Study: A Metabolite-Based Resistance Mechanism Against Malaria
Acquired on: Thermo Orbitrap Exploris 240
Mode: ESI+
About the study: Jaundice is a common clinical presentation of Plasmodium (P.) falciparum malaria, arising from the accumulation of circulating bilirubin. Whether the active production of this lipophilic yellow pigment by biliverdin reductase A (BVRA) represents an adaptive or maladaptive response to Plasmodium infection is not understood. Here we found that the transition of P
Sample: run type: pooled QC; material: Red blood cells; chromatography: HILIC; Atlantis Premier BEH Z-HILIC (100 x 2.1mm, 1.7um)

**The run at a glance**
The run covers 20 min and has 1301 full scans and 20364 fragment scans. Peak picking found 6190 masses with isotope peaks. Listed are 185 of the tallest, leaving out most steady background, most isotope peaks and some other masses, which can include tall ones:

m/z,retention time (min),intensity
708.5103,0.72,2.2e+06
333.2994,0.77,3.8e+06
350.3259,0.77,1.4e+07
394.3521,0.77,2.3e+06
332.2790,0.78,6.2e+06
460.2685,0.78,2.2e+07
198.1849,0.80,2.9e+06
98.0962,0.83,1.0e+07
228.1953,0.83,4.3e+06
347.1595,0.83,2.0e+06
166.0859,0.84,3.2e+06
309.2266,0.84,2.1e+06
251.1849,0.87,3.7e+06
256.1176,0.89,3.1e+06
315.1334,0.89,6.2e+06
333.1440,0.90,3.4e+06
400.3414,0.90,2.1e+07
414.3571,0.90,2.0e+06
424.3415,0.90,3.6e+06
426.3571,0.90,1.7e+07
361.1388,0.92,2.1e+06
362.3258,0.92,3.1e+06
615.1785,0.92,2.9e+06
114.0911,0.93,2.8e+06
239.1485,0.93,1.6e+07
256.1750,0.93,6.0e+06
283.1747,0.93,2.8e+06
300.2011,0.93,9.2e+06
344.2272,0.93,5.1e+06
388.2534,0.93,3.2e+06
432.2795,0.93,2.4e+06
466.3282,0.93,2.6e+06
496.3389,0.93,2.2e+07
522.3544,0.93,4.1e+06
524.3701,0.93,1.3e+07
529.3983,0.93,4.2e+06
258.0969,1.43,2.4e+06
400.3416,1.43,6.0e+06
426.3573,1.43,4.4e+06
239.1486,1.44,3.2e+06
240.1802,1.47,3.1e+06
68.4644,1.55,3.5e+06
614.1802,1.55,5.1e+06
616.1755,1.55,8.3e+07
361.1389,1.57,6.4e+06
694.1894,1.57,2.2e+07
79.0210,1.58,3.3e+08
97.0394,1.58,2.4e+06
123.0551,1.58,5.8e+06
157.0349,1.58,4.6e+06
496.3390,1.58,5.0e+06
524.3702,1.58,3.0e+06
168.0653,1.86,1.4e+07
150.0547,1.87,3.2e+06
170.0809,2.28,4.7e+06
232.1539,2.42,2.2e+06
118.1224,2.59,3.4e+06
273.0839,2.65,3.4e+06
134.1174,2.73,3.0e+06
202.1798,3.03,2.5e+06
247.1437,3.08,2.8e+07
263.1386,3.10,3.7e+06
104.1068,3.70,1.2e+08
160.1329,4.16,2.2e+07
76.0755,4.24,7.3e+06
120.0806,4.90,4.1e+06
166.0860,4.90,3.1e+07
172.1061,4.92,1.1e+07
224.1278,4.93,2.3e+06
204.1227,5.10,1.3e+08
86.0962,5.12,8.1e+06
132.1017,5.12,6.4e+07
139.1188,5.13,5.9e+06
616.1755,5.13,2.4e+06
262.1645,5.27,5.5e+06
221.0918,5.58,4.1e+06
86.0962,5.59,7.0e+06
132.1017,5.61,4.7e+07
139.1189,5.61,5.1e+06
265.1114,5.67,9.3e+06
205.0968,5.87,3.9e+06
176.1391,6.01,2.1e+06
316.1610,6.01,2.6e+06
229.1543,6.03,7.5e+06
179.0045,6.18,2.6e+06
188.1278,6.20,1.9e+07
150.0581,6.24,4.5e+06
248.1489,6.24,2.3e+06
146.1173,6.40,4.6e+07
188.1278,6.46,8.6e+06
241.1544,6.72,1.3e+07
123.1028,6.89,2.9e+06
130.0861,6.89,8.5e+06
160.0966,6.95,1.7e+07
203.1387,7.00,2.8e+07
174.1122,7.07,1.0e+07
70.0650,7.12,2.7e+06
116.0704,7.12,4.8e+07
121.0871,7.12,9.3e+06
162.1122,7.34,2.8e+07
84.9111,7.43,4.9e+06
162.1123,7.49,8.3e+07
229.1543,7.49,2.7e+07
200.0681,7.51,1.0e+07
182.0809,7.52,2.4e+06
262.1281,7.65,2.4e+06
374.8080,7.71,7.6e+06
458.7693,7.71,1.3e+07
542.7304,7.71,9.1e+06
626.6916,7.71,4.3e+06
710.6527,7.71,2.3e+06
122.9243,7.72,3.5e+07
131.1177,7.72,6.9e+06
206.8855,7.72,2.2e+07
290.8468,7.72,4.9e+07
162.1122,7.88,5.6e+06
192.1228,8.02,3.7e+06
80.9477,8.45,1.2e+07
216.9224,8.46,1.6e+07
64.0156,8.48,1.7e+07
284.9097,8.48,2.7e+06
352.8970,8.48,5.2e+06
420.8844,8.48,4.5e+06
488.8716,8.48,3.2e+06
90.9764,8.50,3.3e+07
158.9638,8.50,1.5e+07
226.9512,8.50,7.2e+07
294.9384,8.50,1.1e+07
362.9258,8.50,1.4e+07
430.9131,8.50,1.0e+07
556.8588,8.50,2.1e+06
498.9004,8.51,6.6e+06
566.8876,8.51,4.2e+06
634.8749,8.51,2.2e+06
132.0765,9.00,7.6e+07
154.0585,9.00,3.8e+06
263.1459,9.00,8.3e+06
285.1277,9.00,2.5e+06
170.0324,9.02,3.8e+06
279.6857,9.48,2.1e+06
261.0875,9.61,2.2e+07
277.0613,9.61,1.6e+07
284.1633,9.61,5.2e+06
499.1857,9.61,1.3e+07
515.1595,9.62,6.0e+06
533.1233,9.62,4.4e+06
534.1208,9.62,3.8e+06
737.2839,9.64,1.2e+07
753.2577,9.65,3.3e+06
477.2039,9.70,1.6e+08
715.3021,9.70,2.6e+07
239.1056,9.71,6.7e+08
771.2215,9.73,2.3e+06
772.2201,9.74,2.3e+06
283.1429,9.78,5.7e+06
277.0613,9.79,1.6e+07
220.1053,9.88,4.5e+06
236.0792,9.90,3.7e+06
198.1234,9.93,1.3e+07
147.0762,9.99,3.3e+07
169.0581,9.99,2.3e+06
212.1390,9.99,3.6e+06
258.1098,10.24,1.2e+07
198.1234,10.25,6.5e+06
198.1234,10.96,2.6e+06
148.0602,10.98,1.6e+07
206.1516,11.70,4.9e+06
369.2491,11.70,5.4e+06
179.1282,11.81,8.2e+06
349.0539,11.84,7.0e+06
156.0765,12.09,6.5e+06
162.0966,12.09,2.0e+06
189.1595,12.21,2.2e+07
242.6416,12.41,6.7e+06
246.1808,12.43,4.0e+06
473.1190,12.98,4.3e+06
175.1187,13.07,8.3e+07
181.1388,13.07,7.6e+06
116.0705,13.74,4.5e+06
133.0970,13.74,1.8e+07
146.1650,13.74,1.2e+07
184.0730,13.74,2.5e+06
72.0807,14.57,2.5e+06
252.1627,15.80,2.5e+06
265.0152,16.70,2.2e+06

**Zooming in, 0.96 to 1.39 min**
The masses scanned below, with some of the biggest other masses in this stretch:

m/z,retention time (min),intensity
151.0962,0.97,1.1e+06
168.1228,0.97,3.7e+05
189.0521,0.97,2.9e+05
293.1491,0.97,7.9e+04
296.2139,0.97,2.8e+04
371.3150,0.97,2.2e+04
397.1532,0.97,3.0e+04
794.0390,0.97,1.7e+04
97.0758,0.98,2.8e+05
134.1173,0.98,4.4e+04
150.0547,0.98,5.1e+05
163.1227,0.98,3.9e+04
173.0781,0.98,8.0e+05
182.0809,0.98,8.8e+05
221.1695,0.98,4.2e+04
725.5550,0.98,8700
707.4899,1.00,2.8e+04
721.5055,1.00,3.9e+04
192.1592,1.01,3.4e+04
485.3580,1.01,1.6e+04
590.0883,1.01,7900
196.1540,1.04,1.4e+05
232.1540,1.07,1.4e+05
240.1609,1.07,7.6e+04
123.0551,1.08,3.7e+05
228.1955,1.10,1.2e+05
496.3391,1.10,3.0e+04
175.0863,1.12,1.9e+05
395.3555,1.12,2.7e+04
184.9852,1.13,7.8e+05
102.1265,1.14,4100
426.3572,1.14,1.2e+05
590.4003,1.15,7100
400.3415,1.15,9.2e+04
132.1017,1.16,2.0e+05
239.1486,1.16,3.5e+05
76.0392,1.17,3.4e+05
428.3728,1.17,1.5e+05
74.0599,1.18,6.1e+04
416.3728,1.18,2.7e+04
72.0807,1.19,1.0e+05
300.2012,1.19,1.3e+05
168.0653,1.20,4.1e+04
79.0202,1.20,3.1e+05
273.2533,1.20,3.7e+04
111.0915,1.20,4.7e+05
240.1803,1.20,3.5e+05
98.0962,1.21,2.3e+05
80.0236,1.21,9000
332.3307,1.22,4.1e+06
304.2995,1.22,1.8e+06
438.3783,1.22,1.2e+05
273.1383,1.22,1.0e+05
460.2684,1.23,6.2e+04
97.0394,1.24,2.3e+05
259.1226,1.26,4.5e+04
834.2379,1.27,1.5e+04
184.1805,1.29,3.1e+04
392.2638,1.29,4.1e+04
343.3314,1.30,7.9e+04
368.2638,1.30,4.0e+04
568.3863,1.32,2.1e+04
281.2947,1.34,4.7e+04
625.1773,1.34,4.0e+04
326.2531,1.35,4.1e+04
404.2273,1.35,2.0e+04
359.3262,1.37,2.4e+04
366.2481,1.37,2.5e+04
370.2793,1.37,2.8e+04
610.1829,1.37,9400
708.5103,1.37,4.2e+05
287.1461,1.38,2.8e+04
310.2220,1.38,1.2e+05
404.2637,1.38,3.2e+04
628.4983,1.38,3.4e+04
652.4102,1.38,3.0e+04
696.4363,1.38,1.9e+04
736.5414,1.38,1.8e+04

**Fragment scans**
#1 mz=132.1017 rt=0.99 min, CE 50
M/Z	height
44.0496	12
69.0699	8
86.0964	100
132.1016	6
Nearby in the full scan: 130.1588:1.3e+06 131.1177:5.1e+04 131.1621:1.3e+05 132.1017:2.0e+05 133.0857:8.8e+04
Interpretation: [M+H]+ of C6H13NO2; probably Leucine, CC(C)CC(N)C(=O)O or a near isomer. (p = 0.82).
Annotated peaks:
- 44.0496 C2H6N+ (C4H8O2 lost)
- 69.0699 C5H9+ (CH5NO2 lost)
- 86.0964 C5H12N+ (CH2O2 lost)
- 132.1016 C6H14NO2+ (precursor)

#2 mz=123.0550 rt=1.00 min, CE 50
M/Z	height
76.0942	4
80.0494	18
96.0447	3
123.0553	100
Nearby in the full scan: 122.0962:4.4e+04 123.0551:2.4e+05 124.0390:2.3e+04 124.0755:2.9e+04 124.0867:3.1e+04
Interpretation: Tentatively Nicotinamide, NC(=O)c1cccnc1 (C6H6N2O, [M+H]+). (p = 0.53).
Annotated peaks:
- 80.0494 C5H6N+ (HNCO lost)
- 96.0447 C5H6NO+ (HCN lost)
- 123.0553 C6H7N2O+ (precursor)
Candidates for C6H6N2O [M+H]+, with the chance of each:
- Nicotinamide, NC(=O)c1cccnc1: 0.53
- Isonicotinamide, NC(=O)c1ccncc1: 0.10
- none of these: 0.37

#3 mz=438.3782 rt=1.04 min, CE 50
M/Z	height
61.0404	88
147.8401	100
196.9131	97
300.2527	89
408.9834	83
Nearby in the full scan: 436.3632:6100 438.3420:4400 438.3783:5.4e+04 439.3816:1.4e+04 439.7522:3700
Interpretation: The ion is C23H52NO6+. A better scan would help confirm this. Much of the strong signal is not assigned to this ion.

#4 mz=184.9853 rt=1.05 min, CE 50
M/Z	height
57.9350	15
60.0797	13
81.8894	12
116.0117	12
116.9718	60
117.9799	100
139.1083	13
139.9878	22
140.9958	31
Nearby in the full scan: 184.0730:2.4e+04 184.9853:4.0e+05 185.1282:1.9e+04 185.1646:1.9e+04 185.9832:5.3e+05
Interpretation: Likely inorganic or metal-containing ion. (p = 0.80)

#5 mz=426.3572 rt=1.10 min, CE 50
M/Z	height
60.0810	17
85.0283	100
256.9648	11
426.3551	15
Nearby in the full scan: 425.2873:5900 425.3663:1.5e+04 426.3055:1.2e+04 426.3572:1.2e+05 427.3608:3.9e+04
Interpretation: The ion is C25H48NO4+. (p = 0.97).
Annotated peaks:
- 60.0810 C3H10N+
- 85.0283 C4H5O2+
- 426.3551 C25H48NO4+ (precursor)

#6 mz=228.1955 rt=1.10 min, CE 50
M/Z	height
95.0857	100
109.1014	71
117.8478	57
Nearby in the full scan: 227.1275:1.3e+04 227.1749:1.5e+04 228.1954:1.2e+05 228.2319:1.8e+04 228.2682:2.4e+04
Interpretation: The ion is C13H26NO2+. (p = 0.99).
Annotated peaks:
- 95.0857 C7H11+ (C6H15NO2 lost)
- 109.1014 C8H13+ (C5H13NO2 lost)

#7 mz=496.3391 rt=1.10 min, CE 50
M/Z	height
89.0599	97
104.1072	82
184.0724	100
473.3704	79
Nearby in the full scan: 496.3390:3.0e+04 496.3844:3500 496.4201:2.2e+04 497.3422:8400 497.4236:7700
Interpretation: The ion is C24H51NO7P+. (p = 1.00). Class: Glycerophospholipids.
Annotated peaks:
- 104.1072 C5H14NO+
- 184.0724 C5H15NO4P+

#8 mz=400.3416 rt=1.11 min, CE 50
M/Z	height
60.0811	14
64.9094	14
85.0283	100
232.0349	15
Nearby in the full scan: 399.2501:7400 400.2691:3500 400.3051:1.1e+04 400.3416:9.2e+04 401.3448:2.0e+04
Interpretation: The ion is C23H46NO4+. (p = 1.00). Class: Fatty Acyls.
Annotated peaks:
- 60.0811 C3H10N+
- 85.0283 C4H5O2+

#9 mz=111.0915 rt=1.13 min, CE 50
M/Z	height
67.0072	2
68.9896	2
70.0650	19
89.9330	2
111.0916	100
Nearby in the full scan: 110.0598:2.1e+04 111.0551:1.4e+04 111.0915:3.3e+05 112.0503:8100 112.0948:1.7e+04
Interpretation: The ion is C6H11N2+. (p = 0.99).
Annotated peaks:
- 70.0650 C4H8N+ (C2H3N lost)
- 111.0916 C6H11N2+ (precursor)

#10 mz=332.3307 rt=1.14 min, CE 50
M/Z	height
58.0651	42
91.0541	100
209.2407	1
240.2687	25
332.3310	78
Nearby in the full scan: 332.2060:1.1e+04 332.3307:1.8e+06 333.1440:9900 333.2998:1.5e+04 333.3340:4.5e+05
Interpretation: [M]+ of C23H42N: Benzyl-dimethyl-tetradecylammonium, CCCCCCCCCCCCCC[N+](C)(C)Cc1ccccc1, or an isomer much like it. (p = 0.97).
Annotated peaks:
- 58.0651 C3H8N+
- 91.0541 C7H7+
- 240.2687 C16H34N+ (C7H8 lost)
- 332.3310 C23H42N+ (precursor)

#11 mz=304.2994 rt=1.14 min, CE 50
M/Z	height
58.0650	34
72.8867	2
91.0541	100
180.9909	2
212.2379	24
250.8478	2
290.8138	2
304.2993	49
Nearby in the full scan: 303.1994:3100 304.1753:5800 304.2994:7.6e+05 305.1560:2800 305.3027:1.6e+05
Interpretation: [M]+ of C21H38N: Benzododecinium, CCCCCCCCCCCC[N+](C)(C)Cc1ccccc1, or an isomer much like it. (p = 0.97). Class: Benzene and substituted derivatives.
Annotated peaks:
- 58.0650 C3H8N+
- 91.0541 C7H7+
- 212.2379 C14H30N+ (C7H8 lost)
- 304.2993 C21H38N+ (precursor)

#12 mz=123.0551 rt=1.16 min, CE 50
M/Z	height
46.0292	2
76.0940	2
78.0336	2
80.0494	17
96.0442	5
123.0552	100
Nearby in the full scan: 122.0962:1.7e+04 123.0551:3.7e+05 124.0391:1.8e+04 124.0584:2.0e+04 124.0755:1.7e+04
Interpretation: Likely formula C6H6N2O ([M+H]+, ion C6H7N2O+). (p = 0.94).
Annotated peaks:
- 46.0292 CH4NO+ (C5H3N lost)
- 78.0336 C5H4N+ (CH3NO lost)
- 80.0494 C5H6N+ (HNCO lost)
- 96.0442 C5H6NO+ (HCN lost)
- 123.0552 C6H7N2O+ (precursor)
Candidates for C6H6N2O [M+H]+, with the chance of each:
- Nicotinamide, NC(=O)c1cccnc1: 0.49
- Isonicotinamide, NC(=O)c1ccncc1: 0.12
- none of these: 0.39

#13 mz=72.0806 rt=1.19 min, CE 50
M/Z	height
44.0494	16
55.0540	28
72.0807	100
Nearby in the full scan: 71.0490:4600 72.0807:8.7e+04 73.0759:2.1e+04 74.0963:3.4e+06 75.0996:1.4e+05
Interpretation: Likely formula C4H9N ([M+H]+, ion C4H10N+). (p = 0.88).
Annotated peaks:
- 44.0494 C2H6N+ (C2H4 lost)
- 55.0540 C4H7+ (NH3 lost)
- 72.0807 C4H10N+ (precursor)
Candidates for C4H9N [M+H]+, with the chance of each:
- Pyrrolidine, C1CCNC1: 0.18
- butan-1-imine, CCCC=N: 0.03
- none of these: 0.79

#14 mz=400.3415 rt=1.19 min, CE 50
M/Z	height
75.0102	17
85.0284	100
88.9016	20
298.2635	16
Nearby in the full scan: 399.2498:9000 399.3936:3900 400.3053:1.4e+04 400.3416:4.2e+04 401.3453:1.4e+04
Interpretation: The ion is C23H46NO4+. (p = 0.93).
Annotated peaks:
- 85.0284 C4H5O2+

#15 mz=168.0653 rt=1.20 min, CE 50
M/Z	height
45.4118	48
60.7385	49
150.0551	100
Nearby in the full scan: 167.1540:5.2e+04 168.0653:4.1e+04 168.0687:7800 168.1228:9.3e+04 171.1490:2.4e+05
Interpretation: Likely formula C8H9NO3 ([M+H]+, ion C8H10NO3+). A better scan would help confirm this. (p = 0.93) The spectrum may be mixed.
Annotated peaks:
- 150.0551 C8H8NO2+ (H2O lost)
Candidates for C8H9NO3 [M+H]+, with the chance of each:
- Pyridoxal, Cc1ncc(CO)c(C=O)c1O: 0.13
- none of these: 0.87

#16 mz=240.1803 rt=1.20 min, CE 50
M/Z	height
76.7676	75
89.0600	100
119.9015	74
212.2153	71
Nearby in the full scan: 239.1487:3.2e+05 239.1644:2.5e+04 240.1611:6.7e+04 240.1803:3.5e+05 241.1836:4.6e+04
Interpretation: The ion is C10H26NO5+. A better scan would help confirm this. Much of the strong signal is not assigned to this ion.

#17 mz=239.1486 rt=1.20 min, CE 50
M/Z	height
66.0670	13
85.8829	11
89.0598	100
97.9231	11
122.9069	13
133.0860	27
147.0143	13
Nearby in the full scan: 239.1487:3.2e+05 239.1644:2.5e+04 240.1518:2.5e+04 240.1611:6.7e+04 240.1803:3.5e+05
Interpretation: Tentatively pentaethylene glycol, OCCOCCOCCOCCOCCO (C10H22O6, [M+H]+). (p = 0.57).
Annotated peaks:
- 89.0598 C4H9O2+ (C6H14O4 lost)
- 133.0860 C6H13O3+ (C4H10O3 lost)
Candidates for C10H22O6 [M+H]+, with the chance of each:
- pentaethylene glycol, OCCOCCOCCOCCOCCO: 0.57
- none of these: 0.43

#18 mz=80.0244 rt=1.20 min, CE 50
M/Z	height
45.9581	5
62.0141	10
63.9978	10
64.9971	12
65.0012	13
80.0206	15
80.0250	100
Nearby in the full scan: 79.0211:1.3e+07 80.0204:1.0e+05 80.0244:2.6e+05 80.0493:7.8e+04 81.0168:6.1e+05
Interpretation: The ion is C2H7OS+. What was isolated is the M+1 isotope of that ion.

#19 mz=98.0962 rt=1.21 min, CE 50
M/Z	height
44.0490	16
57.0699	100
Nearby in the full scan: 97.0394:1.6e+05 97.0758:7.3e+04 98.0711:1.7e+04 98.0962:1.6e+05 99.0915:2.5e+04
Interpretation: The ion is C6H12N+. (p = 0.99).
Annotated peaks:
- 44.0490 C2H6N+ (C4H6 lost)
- 57.0699 C4H9+ (C2H3N lost)

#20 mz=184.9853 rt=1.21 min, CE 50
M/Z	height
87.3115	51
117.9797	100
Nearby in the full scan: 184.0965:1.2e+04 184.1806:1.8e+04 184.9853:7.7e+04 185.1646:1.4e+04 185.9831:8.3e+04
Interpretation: Likely inorganic or metal-containing ion. A better scan would help confirm this. (p = 0.78)

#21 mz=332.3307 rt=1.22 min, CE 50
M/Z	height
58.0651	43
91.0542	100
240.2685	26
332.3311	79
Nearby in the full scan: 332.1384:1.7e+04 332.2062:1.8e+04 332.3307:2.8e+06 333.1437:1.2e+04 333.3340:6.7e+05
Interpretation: [M]+ of C23H42N: Benzyl-dimethyl-tetradecylammonium, CCCCCCCCCCCCCC[N+](C)(C)Cc1ccccc1, or an isomer much like it. (p = 0.97).
Annotated peaks:
- 58.0651 C3H8N+
- 91.0542 C7H7+
- 240.2685 C16H34N+ (C7H8 lost)
- 332.3311 C23H42N+ (precursor)

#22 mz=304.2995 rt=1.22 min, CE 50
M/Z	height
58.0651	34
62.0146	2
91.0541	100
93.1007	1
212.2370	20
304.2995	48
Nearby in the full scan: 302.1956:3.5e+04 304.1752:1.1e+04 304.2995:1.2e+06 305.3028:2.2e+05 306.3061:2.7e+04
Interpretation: The ion is C21H38N+. (p = 1.00). Class: Benzene and substituted derivatives.
Annotated peaks:
- 58.0651 C3H8N+
- 91.0541 C7H7+
- 212.2370 C14H30N+ (C7H8 lost)
- 304.2995 C21H38N+ (precursor)

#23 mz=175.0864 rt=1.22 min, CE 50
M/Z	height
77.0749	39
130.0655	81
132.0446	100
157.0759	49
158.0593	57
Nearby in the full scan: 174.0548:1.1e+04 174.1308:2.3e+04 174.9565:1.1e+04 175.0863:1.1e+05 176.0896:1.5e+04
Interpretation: Likely formula C10H10N2O ([M+H]+, ion C10H11N2O+). (p = 0.86).
Annotated peaks:
- 130.0655 C9H8N+ (CH3NO lost)
- 132.0446 C8H6NO+ (C2H5N lost)
- 157.0759 C10H9N2+ (H2O lost)
- 158.0593 C10H8NO+ (NH3 lost)
Candidates for C10H10N2O [M+H]+, with the chance of each:
- Cc1cc(=O)[nH]c2cc(N)ccc12: 0.21
- none of these: 0.79

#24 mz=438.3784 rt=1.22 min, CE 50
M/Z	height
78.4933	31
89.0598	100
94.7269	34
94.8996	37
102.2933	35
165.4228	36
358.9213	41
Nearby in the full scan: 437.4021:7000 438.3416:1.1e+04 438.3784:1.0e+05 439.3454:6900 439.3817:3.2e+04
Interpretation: The ion is C23H52NO6+. A better scan would help confirm this. Much of the strong signal is not assigned to this ion.

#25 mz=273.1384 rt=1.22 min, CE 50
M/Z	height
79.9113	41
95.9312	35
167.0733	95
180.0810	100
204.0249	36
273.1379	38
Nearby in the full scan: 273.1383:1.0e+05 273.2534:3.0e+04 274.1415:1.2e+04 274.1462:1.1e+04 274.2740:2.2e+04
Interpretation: Tentative composition C19H17N2+. A better scan would help confirm this. (p = 0.87).
Annotated peaks:
- 167.0733 C12H9N+•
- 180.0810 C13H10N+ (C6H7N lost)
- 273.1379 C19H17N2+ (precursor)
Candidates for C19H16N2 [M+H]+, with the chance of each:
- N,N'-diphenylbenzenecarboximidamide, c1ccc(N=C(Nc2ccccc2)c2ccccc2)cc1: 0.12
- none of these: 0.88

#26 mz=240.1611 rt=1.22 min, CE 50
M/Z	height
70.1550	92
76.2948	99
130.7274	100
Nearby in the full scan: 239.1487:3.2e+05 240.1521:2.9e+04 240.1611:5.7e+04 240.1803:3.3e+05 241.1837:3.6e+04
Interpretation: Tentative composition C10H24NO5+. What was isolated is the M+2 isotope of that ion. The spectrum may be mixed.

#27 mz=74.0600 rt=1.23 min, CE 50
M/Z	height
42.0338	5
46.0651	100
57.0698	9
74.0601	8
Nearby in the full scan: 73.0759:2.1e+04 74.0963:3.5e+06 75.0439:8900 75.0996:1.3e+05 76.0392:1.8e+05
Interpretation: Likely formula C3H7NO ([M+H]+, ion C3H8NO+). (p = 0.83) The spectrum may be mixed.
Annotated peaks:
- 42.0338 C2H4N+ (CH4O lost)
- 46.0651 C2H8N+ (CO lost)
- 74.0601 C3H8NO+ (precursor)
Candidates for C3H7NO [M+H]+, with the chance of each:
- Dimethylformamide, CN(C)C=O: 0.38
- N-Methylacetamide, CNC(C)=O: 0.09
- 2-methyloxiran-2-amine, CC1(N)CO1: 0.06
- none of these: 0.47

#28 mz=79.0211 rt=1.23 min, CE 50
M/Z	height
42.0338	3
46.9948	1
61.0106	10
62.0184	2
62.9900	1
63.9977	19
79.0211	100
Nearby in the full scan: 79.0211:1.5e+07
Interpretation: [M+H]+ of C2H6OS, probably Dimethyl sulfoxide, C[S+](C)[O-]. (p = 0.77).
Annotated peaks:
- 61.0106 C2H5S+ (H2O lost)
- 62.9900 CH3OS+ (CH4 lost)
- 79.0211 C2H7OS+ (precursor)
Candidates for C2H6OS [M+H]+, with the chance of each:
- Dimethyl sulfoxide, C[S+](C)[O-]: 0.77
- none of these: 0.23

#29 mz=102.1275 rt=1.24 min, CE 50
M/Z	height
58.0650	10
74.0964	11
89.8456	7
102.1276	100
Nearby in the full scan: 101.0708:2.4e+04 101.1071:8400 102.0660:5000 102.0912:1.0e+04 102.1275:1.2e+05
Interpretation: Likely formula C6H15N ([M+H]+, ion C6H16N+). (p = 0.91).
Annotated peaks:
- 58.0650 C3H8N+ (C3H8 lost)
- 74.0964 C4H12N+ (C2H4 lost)
- 102.1276 C6H16N+ (precursor)
Candidates for C6H15N [M+H]+, with the chance of each:
- Triethylamine, CCN(CC)CC: 0.45
- none of these: 0.55

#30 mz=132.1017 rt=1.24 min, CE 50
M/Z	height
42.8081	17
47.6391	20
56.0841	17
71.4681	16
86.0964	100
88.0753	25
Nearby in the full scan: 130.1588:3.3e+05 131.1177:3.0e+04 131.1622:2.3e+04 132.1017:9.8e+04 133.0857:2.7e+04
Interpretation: Likely formula C6H13NO2 ([M+H]+, ion C6H14NO2+). (p = 0.83). Class: Carboxylic acids and derivatives.
Annotated peaks:
- 86.0964 C5H12N+ (CH2O2 lost)
- 88.0753 C4H10NO+ (C2H4O lost)
Candidates for C6H13NO2 [M+H]+, with the chance of each:
- Isoleucine, CCC(C)C(N)C(=O)O: 0.14
- Leucine, CC(C)CC(N)C(=O)O: 0.04
- none of these: 0.82

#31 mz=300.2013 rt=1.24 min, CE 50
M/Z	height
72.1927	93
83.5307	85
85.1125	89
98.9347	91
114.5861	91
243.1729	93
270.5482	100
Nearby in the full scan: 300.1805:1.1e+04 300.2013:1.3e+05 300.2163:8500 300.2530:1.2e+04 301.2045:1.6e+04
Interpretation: The ion is C12H30NO7+. A better scan would help confirm this. Much of the strong signal is not assigned to this ion.

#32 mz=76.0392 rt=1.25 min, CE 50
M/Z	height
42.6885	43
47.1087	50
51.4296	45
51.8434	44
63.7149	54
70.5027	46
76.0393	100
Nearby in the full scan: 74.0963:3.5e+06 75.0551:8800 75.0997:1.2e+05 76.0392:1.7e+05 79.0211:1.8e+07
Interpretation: Tentative composition C2H6NO2+. A better scan would help confirm this. Much of the strong signal is not assigned to this ion.

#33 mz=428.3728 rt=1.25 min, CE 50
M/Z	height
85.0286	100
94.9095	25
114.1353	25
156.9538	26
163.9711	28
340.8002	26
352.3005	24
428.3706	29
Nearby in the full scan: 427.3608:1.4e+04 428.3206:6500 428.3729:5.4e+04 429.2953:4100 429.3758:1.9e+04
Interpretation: Tentative composition C25H50NO4+.

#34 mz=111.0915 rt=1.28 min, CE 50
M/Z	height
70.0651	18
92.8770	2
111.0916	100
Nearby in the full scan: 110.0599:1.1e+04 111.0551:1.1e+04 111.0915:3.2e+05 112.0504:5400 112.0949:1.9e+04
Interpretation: The ion is C6H11N2+. A better scan would help confirm this. (p = 0.97).
Annotated peaks:
- 70.0651 C4H8N+ (C2H3N lost)
- 111.0916 C6H11N2+ (precursor)

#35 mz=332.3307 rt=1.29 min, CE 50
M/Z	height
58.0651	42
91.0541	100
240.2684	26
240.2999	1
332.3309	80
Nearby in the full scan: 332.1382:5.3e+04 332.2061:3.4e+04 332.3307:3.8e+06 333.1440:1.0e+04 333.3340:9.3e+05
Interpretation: [M]+ of C23H42N: Benzyl-dimethyl-tetradecylammonium, CCCCCCCCCCCCCC[N+](C)(C)Cc1ccccc1, or an isomer much like it. (p = 0.97). Class: Benzene and substituted derivatives.
Annotated peaks:
- 58.0651 C3H8N+
- 91.0541 C7H7+
- 240.2684 C16H34N+ (C7H8 lost)
- 332.3309 C23H42N+ (precursor)

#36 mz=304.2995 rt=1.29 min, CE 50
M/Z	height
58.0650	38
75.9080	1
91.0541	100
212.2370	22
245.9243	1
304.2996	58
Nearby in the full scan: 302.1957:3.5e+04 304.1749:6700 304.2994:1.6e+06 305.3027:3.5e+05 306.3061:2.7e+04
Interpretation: The ion is C21H38N+. (p = 1.00). Class: Benzene and substituted derivatives.
Annotated peaks:
- 58.0650 C3H8N+
- 91.0541 C7H7+
- 212.2370 C14H30N+ (C7H8 lost)
- 304.2996 C21H38N+ (precursor)

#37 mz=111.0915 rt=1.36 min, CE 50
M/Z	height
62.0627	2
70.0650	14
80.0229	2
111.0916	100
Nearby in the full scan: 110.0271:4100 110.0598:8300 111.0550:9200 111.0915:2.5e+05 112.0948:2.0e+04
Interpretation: The ion is C6H11N2+. (p = 0.99).
Annotated peaks:
- 70.0650 C4H8N+ (C2H3N lost)
- 111.0916 C6H11N2+ (precursor)

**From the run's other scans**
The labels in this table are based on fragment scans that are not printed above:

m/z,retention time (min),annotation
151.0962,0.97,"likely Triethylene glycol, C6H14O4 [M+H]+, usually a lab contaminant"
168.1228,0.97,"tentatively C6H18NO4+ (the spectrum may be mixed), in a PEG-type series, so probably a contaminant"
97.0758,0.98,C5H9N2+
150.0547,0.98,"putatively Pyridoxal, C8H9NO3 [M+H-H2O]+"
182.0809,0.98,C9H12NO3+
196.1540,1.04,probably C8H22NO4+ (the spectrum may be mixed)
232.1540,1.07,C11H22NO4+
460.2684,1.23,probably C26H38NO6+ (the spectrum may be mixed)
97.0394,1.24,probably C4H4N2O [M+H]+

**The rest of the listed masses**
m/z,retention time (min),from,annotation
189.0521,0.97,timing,"probably [M+K]+ of the molecule that gives 151.0962 (likely Triethylene glycol), usually a lab contaminant"
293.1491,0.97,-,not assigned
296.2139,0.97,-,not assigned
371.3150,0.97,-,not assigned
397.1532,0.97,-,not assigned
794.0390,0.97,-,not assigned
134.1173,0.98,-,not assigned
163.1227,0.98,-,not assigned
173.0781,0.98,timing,"probably [M+Na]+ of the molecule that gives 151.0962 (likely Triethylene glycol), usually a lab contaminant"
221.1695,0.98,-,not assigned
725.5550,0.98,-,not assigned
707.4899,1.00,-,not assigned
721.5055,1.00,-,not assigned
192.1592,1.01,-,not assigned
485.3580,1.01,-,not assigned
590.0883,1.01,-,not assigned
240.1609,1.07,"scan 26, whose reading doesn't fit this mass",not assigned
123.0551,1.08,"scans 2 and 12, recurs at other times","tentatively Nicotinamide, C6H6N2O [M+H]+ (perhaps background, or a peak's tail)"
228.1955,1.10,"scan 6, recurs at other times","C13H26NO2+ (perhaps background, or a peak's tail)"
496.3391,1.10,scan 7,C24H51NO7P+
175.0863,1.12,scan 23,probably C10H10N2O [M+H]+
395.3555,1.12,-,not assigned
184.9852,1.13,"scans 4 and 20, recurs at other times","probably an inorganic or metal-containing ion (perhaps background, or a peak's tail)"
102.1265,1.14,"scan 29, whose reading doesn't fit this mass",not assigned
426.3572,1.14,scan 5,C25H48NO4+
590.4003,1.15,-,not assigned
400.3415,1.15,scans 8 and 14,C23H46NO4+
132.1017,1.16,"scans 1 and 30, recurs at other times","likely Leucine or an isomer, C6H13NO2 [M+H]+ (perhaps background, or a peak's tail)"
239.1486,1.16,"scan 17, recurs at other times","tentatively pentaethylene glycol, C10H22O6 [M+H]+, usually a lab contaminant (perhaps background, or a peak's tail)"
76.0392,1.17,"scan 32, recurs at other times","tentatively C2H6NO2+ (the spectrum may be mixed) (perhaps background, or a peak's tail)"
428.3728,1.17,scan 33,tentatively C25H50NO4+
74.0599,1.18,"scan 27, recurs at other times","probably C3H7NO [M+H]+ (the spectrum may be mixed) (perhaps background, or a peak's tail)"
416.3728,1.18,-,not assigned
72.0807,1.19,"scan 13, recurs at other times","probably C4H9N [M+H]+ (perhaps background, or a peak's tail)"
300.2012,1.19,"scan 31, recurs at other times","probably C12H30NO7+ (the spectrum may be mixed) (perhaps background, or a peak's tail)"
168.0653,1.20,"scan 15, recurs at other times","probably C8H9NO3 [M+H]+ (the spectrum may be mixed) (perhaps background, or a peak's tail)"
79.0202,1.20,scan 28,"likely Dimethyl sulfoxide, C2H6OS [M+H]+, usually a lab contaminant"
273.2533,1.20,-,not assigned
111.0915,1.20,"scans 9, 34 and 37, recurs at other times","C6H11N2+ (perhaps background, or a peak's tail)"
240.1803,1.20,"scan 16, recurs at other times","probably C10H26NO5+ (the spectrum may be mixed) (perhaps background, or a peak's tail)"
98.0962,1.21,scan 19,C6H12N+
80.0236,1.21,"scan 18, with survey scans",probably an isotope peak of 79.0202
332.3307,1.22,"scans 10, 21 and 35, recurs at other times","Benzyl-dimethyl-tetradecylammonium or an isomer, C23H42N [M]+, usually a lab contaminant (perhaps background, or a peak's tail)"
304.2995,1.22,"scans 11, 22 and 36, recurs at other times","Benzododecinium or an isomer, C21H38N [M]+, usually a lab contaminant (perhaps background, or a peak's tail)"
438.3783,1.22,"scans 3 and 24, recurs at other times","probably C23H52NO6+ (the spectrum may be mixed) (perhaps background, or a peak's tail)"
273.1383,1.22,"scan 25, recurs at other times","tentatively C19H17N2+ (perhaps background, or a peak's tail)"
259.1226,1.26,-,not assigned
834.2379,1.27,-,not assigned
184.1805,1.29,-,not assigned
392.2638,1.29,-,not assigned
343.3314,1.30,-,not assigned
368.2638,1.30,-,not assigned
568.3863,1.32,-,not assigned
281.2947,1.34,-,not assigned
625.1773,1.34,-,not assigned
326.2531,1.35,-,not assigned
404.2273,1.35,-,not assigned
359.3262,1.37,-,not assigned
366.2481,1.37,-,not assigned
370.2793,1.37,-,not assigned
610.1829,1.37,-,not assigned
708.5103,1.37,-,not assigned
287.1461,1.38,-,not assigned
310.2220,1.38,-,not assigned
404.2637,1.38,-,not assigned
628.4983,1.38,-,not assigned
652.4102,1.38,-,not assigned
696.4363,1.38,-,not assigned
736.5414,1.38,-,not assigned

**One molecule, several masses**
- At 0.97 min, 3 masses probably come from one molecule, likely Triethylene glycol (C6H14O4), usually a lab contaminant: 151.0962 [M+H]+, 173.0781 [M+Na]+ and 189.0521 [M+K]+.